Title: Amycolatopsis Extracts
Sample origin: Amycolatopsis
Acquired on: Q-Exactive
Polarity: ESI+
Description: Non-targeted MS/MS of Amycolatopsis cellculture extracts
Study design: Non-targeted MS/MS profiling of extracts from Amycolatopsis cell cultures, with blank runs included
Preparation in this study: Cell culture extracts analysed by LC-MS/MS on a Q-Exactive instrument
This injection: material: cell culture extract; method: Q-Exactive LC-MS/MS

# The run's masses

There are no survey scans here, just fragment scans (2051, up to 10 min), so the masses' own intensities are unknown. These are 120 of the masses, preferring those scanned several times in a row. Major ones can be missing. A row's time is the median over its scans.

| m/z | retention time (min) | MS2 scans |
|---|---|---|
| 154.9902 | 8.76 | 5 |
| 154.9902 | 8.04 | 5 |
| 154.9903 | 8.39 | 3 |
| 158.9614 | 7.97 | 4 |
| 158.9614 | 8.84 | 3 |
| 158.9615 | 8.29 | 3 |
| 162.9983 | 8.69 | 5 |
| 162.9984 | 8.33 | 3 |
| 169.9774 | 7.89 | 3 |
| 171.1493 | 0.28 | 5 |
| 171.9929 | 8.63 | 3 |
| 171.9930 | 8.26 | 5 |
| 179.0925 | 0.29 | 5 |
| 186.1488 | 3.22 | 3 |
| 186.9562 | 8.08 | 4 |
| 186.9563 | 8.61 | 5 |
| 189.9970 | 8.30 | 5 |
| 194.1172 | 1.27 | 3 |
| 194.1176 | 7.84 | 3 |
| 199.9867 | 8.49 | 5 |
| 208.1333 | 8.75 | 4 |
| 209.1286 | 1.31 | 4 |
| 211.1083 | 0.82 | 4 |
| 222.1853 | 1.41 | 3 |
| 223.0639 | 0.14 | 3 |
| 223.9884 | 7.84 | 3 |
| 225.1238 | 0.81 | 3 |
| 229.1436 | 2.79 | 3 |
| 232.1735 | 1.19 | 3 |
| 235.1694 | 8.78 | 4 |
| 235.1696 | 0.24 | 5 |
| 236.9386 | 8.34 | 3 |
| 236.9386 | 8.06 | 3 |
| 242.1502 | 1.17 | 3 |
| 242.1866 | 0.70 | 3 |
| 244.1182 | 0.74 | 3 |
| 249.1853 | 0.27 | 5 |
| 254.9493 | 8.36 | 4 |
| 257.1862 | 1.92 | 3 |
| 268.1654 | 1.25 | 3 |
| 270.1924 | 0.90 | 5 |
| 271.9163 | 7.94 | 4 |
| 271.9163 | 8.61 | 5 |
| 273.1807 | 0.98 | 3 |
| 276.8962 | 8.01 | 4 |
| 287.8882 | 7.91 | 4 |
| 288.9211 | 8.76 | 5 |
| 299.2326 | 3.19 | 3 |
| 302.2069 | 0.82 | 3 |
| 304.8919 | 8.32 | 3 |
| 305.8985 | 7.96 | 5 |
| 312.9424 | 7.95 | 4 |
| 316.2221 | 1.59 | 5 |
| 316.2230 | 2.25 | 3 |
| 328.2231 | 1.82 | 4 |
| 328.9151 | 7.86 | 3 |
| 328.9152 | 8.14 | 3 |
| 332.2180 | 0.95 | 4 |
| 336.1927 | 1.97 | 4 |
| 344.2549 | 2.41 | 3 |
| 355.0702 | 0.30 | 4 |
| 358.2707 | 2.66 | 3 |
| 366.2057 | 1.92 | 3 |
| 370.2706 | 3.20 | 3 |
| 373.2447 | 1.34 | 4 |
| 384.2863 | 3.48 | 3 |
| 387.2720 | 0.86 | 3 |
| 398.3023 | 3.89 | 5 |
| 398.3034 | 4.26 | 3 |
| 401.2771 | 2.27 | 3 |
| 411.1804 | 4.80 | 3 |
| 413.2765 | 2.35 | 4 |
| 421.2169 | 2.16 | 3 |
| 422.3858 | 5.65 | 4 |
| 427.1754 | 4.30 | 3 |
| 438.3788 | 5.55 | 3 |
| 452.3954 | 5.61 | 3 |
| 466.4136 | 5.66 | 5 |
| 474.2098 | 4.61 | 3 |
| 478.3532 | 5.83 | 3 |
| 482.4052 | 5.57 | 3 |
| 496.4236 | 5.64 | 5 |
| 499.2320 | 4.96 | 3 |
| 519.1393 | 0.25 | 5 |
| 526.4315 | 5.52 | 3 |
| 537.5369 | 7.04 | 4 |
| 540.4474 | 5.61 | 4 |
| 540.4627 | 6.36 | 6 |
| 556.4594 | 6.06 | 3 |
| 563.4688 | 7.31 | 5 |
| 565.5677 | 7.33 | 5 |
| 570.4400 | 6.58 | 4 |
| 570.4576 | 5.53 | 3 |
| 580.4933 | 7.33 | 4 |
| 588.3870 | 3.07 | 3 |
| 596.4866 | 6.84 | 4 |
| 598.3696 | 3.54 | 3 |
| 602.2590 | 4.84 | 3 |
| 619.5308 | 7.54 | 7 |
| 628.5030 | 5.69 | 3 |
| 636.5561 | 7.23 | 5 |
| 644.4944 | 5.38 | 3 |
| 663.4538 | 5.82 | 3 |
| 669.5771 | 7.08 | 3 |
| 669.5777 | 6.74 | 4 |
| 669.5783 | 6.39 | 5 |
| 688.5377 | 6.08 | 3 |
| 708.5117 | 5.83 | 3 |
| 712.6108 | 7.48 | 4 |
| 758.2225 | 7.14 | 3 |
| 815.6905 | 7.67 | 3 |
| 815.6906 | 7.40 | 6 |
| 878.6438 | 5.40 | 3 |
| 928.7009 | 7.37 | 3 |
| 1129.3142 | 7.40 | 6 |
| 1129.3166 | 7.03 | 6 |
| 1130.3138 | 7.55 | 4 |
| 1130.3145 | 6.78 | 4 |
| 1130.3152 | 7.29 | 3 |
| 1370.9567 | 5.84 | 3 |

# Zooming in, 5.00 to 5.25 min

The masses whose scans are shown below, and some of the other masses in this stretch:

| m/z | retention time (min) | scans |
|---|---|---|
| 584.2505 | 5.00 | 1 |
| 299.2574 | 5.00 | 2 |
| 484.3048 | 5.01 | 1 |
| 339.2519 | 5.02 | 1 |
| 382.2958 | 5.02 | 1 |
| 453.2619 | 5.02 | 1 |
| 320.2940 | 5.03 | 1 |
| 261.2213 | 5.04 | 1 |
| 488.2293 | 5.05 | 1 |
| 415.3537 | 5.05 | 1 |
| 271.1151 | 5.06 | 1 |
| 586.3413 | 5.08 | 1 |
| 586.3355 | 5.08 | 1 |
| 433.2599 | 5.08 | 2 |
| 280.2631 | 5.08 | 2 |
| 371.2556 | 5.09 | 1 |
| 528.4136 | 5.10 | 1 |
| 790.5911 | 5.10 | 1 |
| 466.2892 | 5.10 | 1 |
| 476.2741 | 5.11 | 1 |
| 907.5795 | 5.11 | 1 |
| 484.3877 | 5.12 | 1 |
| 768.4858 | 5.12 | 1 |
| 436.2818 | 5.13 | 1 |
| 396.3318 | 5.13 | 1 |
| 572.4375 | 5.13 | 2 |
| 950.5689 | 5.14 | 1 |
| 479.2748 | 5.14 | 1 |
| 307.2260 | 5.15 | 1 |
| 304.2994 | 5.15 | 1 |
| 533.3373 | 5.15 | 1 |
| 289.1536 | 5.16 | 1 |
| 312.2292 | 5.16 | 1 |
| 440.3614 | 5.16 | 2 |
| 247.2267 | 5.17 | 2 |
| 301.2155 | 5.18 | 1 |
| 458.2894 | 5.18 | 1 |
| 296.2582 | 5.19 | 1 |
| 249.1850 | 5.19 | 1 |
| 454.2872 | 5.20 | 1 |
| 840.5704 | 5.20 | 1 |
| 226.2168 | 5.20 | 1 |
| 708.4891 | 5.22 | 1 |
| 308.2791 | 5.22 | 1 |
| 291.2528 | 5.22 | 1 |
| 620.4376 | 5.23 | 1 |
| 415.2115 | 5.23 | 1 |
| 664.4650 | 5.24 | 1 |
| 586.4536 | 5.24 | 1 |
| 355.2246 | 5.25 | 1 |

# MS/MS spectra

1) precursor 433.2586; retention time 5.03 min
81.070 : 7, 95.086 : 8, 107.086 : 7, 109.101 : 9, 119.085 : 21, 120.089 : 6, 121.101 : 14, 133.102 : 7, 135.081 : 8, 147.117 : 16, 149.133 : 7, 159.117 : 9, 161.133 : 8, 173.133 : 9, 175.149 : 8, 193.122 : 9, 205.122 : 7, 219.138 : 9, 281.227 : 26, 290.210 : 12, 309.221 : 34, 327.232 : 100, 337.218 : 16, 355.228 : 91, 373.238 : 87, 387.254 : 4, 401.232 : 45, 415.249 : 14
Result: Likely formula C25H36O6 ([M+H]+, ion C25H37O6+).
Assigned peaks: 81.070 C6H9+; 95.086 C7H11+; 107.086 C8H11+; 109.101 C8H13+; 119.085 C9H11+; 121.101 C9H13+; 133.102 C10H13+; 135.081 C9H11O+; 147.117 C11H15+; 149.133 C11H17+; 159.117 C12H15+; 161.133 C12H17+; 173.133 C13H17+; 175.149 C13H19+; 193.122 C12H17O2+; 205.122 C13H17O2+; 219.138 C14H19O2+; 281.227 C21H29+; 309.221 C22H29O+; 327.232 C22H31O2+; 337.218 C23H29O2+; 355.228 C23H31O3+ (loss of C2H6O3); 373.238 C23H33O4+ (loss of C2H4O2); 401.232 C24H33O5+ (loss of CH4O); 415.249 C25H35O5+ (loss of H2O)

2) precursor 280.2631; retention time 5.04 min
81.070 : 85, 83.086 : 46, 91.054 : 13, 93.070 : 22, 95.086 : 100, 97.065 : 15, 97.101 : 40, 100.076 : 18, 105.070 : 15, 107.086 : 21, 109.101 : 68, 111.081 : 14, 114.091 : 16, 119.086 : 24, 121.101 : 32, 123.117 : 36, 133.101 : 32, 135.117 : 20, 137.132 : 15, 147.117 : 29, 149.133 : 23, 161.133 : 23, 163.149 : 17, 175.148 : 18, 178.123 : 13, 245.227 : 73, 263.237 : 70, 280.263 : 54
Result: The ion is C18H34NO+.
Assigned peaks: 81.070 C6H9+; 83.086 C6H11+; 91.054 C7H7+; 93.070 C7H9+; 95.086 C7H11+; 97.065 C6H9O+; 97.101 C7H13+; 100.076 C5H10NO+; 105.070 C8H9+; 107.086 C8H11+; 109.101 C8H13+; 111.081 C7H11O+; 114.091 C6H12NO+; 119.086 C9H11+; 121.101 C9H13+; 123.117 C9H15+; 133.101 C10H13+; 135.117 C10H15+; 137.132 C10H17+; 147.117 C11H15+; 149.133 C11H17+; 163.149 C12H19+; 245.227 C18H29+ (loss of H2O + NH3); 263.237 C18H31O+ (loss of NH3); 280.263 C18H34NO+ (precursor)

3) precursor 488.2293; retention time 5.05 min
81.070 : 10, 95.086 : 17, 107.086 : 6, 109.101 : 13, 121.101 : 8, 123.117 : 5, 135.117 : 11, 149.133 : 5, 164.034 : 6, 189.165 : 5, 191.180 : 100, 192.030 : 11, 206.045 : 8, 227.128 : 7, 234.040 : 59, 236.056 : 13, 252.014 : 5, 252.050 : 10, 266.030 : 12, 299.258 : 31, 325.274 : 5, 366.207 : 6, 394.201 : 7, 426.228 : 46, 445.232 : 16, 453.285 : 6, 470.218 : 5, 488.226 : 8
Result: The ion is C26H34NO8+.
Assigned peaks: 81.070 C6H9+; 95.086 C7H11+; 107.086 C8H11+; 109.101 C8H13+; 121.101 C9H13+; 123.117 C9H15+; 135.117 C10H15+; 149.133 C11H17+; 164.034 C8H6NO3+; 189.165 C14H21+; 191.180 C14H23+; 192.030 C9H6NO4+; 206.045 C10H8NO4+; 227.128 C12H19O4+; 234.040 C11H8NO5+; 236.056 C11H10NO5+; 252.014 C10H6NO7+; 252.050 C11H10NO6+; 266.030 C11H8NO7+; 366.207 C23H28NO3+; 394.201 C24H28NO4+ (loss of C2H6O4); 426.228 C25H32NO5+ (loss of CH2O3); 470.218 C26H32NO7+ (loss of H2O); 488.226 C26H34NO8+ (precursor)

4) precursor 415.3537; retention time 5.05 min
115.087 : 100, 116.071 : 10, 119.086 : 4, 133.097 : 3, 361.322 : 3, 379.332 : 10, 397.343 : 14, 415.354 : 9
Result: Likely formula C23H46N2O4 ([M+H]+, ion C23H47N2O4+).
Assigned peaks: 115.087 C5H11N2O+; 116.071 C5H10NO2+; 379.332 C23H43N2O2+ (loss of 2 H2O); 397.343 C23H45N2O3+ (loss of H2O); 415.354 C23H47N2O4+ (precursor)
Chance of each structure for C23H46N2O4 [M+H]+: 3-hydroxyoctadecanoyl ornithine, CCCCCCCCCCCCCCCC(O)CC(=O)NC(CCCN)C(=O)O, p=20%; none of these, p=80%

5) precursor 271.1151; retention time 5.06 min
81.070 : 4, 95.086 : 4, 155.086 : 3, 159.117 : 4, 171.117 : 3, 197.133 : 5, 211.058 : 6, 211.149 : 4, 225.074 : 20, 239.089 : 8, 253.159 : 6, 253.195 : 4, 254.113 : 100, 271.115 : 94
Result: Formula candidates: C17H19OS+, score 0.52. Assuming C17H19OS+: peaks explained: 239.089 C16H15S+, 225.074 C15H13S+, 211.058 C14H11S+, 197.133 C15H17+, 81.070 C6H9+. Losses from the precursor: C2H6O to 225.074.

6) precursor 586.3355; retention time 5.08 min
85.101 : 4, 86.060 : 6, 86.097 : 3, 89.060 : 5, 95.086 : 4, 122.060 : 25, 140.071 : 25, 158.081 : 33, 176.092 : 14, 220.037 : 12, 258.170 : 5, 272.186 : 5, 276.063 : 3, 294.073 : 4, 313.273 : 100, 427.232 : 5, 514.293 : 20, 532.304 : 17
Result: Likely formula C26H52NO11P ([M+H]+, ion C26H53NO11P+).
Assigned peaks: 86.060 C4H8NO+; 89.060 C4H9O2+; 95.086 C7H11+; 122.060 C7H8NO+; 140.071 C7H10NO2+; 158.081 C7H12NO3+; 176.092 C7H14NO4+; 220.037 C7H11NO5P+; 258.170 C13H24NO4+; 272.186 C14H26NO4+; 313.273 C19H37O3+; 514.293 C26H45NO7P+; 532.304 C26H47NO8P+ (loss of 3 H2O)

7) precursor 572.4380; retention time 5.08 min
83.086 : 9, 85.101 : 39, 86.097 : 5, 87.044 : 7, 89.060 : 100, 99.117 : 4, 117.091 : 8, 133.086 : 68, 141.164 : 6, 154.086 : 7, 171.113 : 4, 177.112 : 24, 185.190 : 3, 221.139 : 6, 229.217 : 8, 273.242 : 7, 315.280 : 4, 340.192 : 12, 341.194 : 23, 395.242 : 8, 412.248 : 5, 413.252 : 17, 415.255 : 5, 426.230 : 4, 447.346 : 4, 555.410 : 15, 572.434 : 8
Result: [M+NH4]+ of C28H58O10; a weak lead is CCCCCCCCCCOCCOCCOCCOCCOCCOCCOCCOCCOCCO or something close to it.
Assigned peaks: 83.086 C6H11+; 85.101 C6H13+; 87.044 C4H7O2+; 89.060 C4H9O2+; 99.117 C7H15+; 117.091 C6H13O2+; 133.086 C6H13O3+; 141.164 C10H21+; 154.086 C8H12NO2+; 177.112 C8H17O4+; 221.139 C10H21O5+; 229.217 C14H29O2+; 273.242 C16H33O3+; 555.410 C28H59O10+ (loss of NH3); 572.434 C28H62NO10+ (precursor)

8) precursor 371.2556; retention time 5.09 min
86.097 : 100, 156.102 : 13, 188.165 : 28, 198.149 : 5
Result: Formula candidates: C19H35N2O5+, score 0.21. Low-mass fragments fit 156.102 C8H14NO2+, 86.097 C5H12N+. Often a marker: 86.097 (leucine or isoleucine immonium); isomers are possible.

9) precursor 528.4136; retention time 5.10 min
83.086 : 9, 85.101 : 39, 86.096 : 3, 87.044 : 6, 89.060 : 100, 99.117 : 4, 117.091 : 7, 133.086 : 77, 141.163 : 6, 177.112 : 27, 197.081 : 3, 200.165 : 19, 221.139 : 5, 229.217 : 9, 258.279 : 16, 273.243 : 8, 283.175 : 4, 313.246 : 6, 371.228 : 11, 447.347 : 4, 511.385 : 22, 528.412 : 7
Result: Likely formula C26H54O9 ([M+NH4]+, ion C26H58NO9+).
Assigned peaks: 83.086 C6H11+; 85.101 C6H13+; 87.044 C4H7O2+; 89.060 C4H9O2+; 117.091 C6H13O2+; 133.086 C6H13O3+; 141.163 C10H21+; 177.112 C8H17O4+; 200.165 C11H22NO2+; 221.139 C10H21O5+; 229.217 C14H29O2+; 258.279 C16H36NO+; 273.243 C16H33O3+; 371.228 C16H35O9+; 511.385 C26H55O9+ (loss of NH3); 528.412 C26H58NO9+ (precursor)
Chance of each structure for C26H54O9 [M+NH4]+: CCCCCCCCCCOCCOCCOCCOCCOCCOCCOCCOCCO, p=46%; CC(C)CCCCCCCOCCOCCOCCOCCOCCOCCOCCOCCO, p=5%; none of these, p=49%

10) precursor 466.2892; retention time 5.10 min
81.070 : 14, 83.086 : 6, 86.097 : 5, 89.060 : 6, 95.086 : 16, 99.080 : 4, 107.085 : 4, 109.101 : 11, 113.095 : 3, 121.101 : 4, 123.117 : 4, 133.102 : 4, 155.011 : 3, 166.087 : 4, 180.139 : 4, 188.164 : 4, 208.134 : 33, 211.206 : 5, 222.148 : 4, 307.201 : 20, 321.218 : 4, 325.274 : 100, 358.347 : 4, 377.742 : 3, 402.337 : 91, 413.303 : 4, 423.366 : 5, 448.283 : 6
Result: Low-mass fragments fit 109.101 C8H13+, 95.086 C7H11+, 89.060 C4H9O2+, 86.097 C5H12N+, 83.086 C6H11+, 81.070 C6H9+.

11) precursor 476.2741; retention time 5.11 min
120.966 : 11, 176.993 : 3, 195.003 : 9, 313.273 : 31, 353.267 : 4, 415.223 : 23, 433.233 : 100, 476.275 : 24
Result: C21H44NO7P, seen as [M+Na]+: LPE 16:0.
Assigned peaks: 176.993 C3H7NaO5P+; 195.003 C3H9NaO6P+; 313.273 C19H37O3+; 353.267 C19H38NaO4+; 415.223 C19H37NaO6P+ (loss of C2H7NO); 433.233 C19H39NaO7P+ (loss of C2H5N); 476.275 C21H44NNaO7P+ (precursor)

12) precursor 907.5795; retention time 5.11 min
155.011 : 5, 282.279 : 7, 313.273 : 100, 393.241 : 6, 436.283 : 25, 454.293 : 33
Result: Comes out with scan 11, and together they fit one molecule, C21H44NO7P, as [M+Na]+ there and [2M+H]+ here. That would make the ion C42H89N2O14P2+.
Assigned peaks: 155.011 C3H8O5P+; 282.279 C18H36NO+; 313.273 C19H37O3+

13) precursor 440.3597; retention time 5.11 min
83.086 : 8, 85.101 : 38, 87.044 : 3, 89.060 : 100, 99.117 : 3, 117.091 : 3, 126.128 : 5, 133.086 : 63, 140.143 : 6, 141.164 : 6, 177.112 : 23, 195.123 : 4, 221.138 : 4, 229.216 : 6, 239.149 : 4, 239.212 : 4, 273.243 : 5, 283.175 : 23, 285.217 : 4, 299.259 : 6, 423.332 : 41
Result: Likely formula C22H46O7 ([M+NH4]+, ion C22H50NO7+).
Assigned peaks: 83.086 C6H11+; 85.101 C6H13+; 89.060 C4H9O2+; 133.086 C6H13O3+; 141.164 C10H21+; 177.112 C8H17O4+; 229.216 C14H29O2+; 283.175 C12H27O7+; 423.332 C22H47O7+ (loss of NH3)
Chance of each structure for C22H46O7 [M+NH4]+: CCCCCCCCCCOCCOCCOCCOCCOCCOCCO, p=45%; CC(C)CCCCCCCOCCOCCOCCOCCOCCOCCO, p=6%; none of these, p=49%

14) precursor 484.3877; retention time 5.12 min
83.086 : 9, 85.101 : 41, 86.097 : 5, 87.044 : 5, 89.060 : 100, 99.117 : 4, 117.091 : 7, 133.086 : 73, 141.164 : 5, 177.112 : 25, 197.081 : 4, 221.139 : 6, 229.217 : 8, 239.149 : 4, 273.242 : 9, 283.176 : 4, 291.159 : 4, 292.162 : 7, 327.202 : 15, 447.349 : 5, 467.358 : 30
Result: Likely formula C24H50O8 ([M+NH4]+, ion C24H54NO8+). Class: Organooxygen compounds.
Assigned peaks: 83.086 C6H11+; 85.101 C6H13+; 87.044 C4H7O2+; 89.060 C4H9O2+; 99.117 C7H15+; 117.091 C6H13O2+; 133.086 C6H13O3+; 141.164 C10H21+; 177.112 C8H17O4+; 221.139 C10H21O5+; 229.217 C14H29O2+; 327.202 C14H31O8+; 467.358 C24H51O8+ (loss of NH3)
Chance of each structure for C24H50O8 [M+NH4]+: CCCCCCCCCCOCCOCCOCCOCCOCCOCCOCCO, p=50%; none of these, p=50%

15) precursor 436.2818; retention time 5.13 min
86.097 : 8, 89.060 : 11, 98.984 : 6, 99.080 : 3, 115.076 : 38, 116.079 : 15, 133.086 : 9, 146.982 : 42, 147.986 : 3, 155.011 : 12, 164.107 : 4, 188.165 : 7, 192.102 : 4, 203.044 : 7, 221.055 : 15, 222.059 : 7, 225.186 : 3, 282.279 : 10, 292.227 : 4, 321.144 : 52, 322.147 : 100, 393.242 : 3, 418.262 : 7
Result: The ion is C21H43NO6P+. This scan alone may not settle the call. Much of the strong signal is not assigned to this ion.

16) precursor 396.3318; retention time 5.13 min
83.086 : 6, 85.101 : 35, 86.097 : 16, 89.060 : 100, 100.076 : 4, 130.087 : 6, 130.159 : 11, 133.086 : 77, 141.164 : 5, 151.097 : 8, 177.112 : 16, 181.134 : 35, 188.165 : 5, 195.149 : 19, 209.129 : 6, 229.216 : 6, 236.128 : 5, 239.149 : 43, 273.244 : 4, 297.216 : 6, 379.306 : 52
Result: Likely formula C20H42O6 ([M+NH4]+, ion C20H46NO6+). Class: Organooxygen compounds.
Assigned peaks: 83.086 C6H11+; 85.101 C6H13+; 89.060 C4H9O2+; 133.086 C6H13O3+; 141.164 C10H21+; 151.097 C6H15O4+; 177.112 C8H17O4+; 188.165 C10H22NO2+; 239.149 C10H23O6+; 379.306 C20H43O6+ (loss of NH3)
Chance of each structure for C20H42O6 [M+NH4]+: 2-[2-[2-[2-(2-decoxyethoxy)ethoxy]ethoxy]ethoxy]ethanol, CCCCCCCCCCOCCOCCOCCOCCOCCO, p=52%; CCCCC(C)CCCCOCCOCCOCCOCCOCCO, p=6%; CCCCCCC(C)CCOCCOCCOCCOCCOCCO, p=5%; CC(C)CCCCCCCOCCOCCOCCOCCOCCO, p=4%; CCCCCC(C)CCCOCCOCCOCCOCCOCCO, p=4%; none of these, p=29%

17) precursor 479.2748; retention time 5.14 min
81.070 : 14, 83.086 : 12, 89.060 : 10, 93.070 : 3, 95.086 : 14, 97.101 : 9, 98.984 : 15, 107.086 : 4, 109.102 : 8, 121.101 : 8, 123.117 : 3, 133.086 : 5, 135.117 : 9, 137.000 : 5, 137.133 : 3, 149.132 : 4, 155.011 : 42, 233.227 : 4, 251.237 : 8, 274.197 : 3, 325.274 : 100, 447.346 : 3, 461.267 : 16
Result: The ion is C23H44O8P+. Class: Glycerophospholipids.
Assigned peaks: 81.070 C6H9+; 83.086 C6H11+; 89.060 C4H9O2+; 95.086 C7H11+; 97.101 C7H13+; 98.984 H4O4P+; 109.102 C8H13+; 121.101 C9H13+; 133.086 C6H13O3+; 135.117 C10H15+; 137.000 C3H6O4P+; 155.011 C3H8O5P+; 233.227 C17H29+; 251.237 C17H31O+; 325.274 C20H37O3+; 461.267 C23H42O7P+ (loss of H2O)

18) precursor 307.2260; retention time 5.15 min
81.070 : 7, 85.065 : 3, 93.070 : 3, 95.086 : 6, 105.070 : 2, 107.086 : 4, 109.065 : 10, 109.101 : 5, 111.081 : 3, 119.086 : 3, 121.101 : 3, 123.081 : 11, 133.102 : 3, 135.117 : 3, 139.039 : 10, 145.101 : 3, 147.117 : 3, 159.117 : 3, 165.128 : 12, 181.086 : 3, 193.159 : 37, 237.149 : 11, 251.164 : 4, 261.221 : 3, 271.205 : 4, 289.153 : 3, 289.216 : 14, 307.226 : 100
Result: The ion is C19H31O3+.
Assigned peaks: 81.070 C6H9+; 85.065 C5H9O+; 93.070 C7H9+; 95.086 C7H11+; 105.070 C8H9+; 107.086 C8H11+; 109.065 C7H9O+; 109.101 C8H13+; 111.081 C7H11O+; 119.086 C9H11+; 121.101 C9H13+; 123.081 C8H11O+; 133.102 C10H13+; 135.117 C10H15+; 139.039 C7H7O3+; 145.101 C11H13+; 147.117 C11H15+; 159.117 C12H15+; 165.128 C11H17O+; 181.086 C10H13O3+; 193.159 C13H21O+; 237.149 C14H21O3+ (loss of C5H10); 251.164 C15H23O3+ (loss of C4H8); 261.221 C18H29O+ (loss of CH2O2); 271.205 C19H27O+ (loss of 2 H2O); 289.216 C19H29O2+ (loss of H2O); 307.226 C19H31O3+ (precursor)

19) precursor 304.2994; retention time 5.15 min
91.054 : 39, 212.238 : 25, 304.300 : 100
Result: The ion is C21H38N+.
Assigned peaks: 91.054 C7H7+; 212.238 C14H30N+ (loss of C7H8); 304.300 C21H38N+ (precursor)

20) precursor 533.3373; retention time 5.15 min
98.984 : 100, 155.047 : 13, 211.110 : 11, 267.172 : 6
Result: The ion is C24H55O8P2+. Class: Organic phosphoric acids and derivatives.
Assigned peaks: 98.984 H4O4P+; 155.047 C4H12O4P+; 211.110 C8H20O4P+; 267.172 C12H28O4P+

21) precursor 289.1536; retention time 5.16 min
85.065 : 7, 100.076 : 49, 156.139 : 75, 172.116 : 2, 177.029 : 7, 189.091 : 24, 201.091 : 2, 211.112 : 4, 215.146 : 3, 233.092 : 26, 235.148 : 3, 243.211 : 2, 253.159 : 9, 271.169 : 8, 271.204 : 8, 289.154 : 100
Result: The ion is C12H27NaO4P+. This scan alone may not settle the call. Much of the strong signal is not assigned to this ion.

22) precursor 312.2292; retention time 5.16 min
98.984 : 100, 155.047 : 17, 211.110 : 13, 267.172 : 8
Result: Likely formula C14H31O4P ([M+NH4]+, ion C14H35NO4P+).
Assigned peaks: 98.984 H4O4P+; 155.047 C4H12O4P+; 211.110 C8H20O4P+; 267.172 C12H28O4P+ (loss of C2H7N)
Chance of each structure for C14H31O4P [M+NH4]+: dibutyl hexyl phosphate, CCCCCCOP(=O)(OCCCC)OCCCC, p=11%; butyl ethyl octyl phosphate, CCCCCCCCOP(=O)(OCC)OCCCC, p=4%; none of these, p=85%

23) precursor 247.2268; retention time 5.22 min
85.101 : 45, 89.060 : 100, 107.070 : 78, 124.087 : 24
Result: [M+H]+ of C14H30O3; a weak lead is 2-(2-decoxyethoxy)ethanol, CCCCCCCCCCOCCOCCO or something close to it.
Assigned peaks: 85.101 C6H13+; 107.070 C4H11O3+

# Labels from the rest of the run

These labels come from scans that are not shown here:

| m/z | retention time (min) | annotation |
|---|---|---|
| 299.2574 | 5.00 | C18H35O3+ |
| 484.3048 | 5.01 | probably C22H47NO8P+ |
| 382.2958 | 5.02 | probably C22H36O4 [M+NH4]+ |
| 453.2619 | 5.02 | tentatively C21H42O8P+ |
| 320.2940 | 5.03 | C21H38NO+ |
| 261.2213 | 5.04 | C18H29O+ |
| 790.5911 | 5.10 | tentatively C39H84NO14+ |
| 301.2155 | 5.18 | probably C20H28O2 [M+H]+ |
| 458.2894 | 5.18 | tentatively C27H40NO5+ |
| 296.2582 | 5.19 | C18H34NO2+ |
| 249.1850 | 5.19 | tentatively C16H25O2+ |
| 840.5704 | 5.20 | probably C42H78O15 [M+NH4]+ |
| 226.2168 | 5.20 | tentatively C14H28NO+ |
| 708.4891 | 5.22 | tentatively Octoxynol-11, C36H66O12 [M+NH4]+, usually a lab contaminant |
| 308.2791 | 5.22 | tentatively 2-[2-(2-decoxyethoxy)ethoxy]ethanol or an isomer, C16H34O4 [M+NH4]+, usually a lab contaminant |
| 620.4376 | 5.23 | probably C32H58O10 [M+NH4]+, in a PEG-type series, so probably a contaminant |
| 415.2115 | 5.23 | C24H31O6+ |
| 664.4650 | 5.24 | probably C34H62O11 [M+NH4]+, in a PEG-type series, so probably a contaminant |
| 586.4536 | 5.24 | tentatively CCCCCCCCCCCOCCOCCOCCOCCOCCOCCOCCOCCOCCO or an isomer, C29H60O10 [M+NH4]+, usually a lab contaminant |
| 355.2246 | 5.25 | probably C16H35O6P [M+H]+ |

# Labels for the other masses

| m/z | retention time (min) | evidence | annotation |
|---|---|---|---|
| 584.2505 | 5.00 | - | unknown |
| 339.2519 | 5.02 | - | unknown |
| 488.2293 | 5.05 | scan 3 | C26H34NO8+ |
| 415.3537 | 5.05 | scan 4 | probably C23H46N2O4 [M+H]+ |
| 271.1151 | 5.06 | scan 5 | unknown |
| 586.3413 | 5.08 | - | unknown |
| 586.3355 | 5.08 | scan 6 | probably C26H52NO11P [M+H]+ |
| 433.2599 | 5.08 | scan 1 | probably C25H36O6 [M+H]+ |
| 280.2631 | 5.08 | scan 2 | C18H34NO+ |
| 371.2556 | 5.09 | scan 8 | unknown |
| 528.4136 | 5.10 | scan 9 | probably C26H54O9 [M+NH4]+ |
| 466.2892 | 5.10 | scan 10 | unknown |
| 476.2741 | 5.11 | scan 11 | putatively LPE 16:0, C21H44NO7P [M+Na]+ |
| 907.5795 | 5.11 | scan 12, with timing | probably [2M+H]+ of the molecule that gives 476.2741 (putatively LPE 16:0) |
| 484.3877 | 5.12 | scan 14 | probably C24H50O8 [M+NH4]+ |
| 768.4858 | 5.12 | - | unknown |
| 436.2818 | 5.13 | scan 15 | probably C21H43NO6P+ (the spectrum may be mixed) |
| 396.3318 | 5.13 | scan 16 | probably C20H42O6 [M+NH4]+ |
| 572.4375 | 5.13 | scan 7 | tentatively CCCCCCCCCCOCCOCCOCCOCCOCCOCCOCCOCCOCCO or an isomer, C28H58O10 [M+NH4]+, usually a lab contaminant |
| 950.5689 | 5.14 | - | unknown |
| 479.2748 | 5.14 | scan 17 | C23H44O8P+ |
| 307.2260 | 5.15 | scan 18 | C19H31O3+ |
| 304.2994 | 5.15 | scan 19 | C21H38N+ |
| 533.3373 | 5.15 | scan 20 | C24H55O8P2+ |
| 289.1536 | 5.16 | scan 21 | probably C12H27NaO4P+ (the spectrum may be mixed) |
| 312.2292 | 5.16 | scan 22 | probably C14H31O4P [M+NH4]+ |
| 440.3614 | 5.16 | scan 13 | probably C22H46O7 [M+NH4]+ |
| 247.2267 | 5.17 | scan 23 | tentatively 2-(2-decoxyethoxy)ethanol or an isomer, C14H30O3 [M+H]+, usually a lab contaminant |
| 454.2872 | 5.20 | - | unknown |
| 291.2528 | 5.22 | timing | probably [M+H]+ of the molecule that gives 308.2791 (tentatively 2-[2-(2-decoxyethoxy)ethoxy]ethanol or an isomer), usually a lab contaminant |

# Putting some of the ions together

- At 5.11 min, 2 masses probably come from one molecule, putatively LPE 16:0 (C21H44NO7P): 476.2741 [M+Na]+ and 907.5795 [2M+H]+.
- At 5.22 min, 2 masses probably come from one molecule, tentatively 2-[2-(2-decoxyethoxy)ethoxy]ethanol or an isomer (C16H34O4), usually a lab contaminant: 308.2791 [M+NH4]+ and 291.2528 [M+H]+.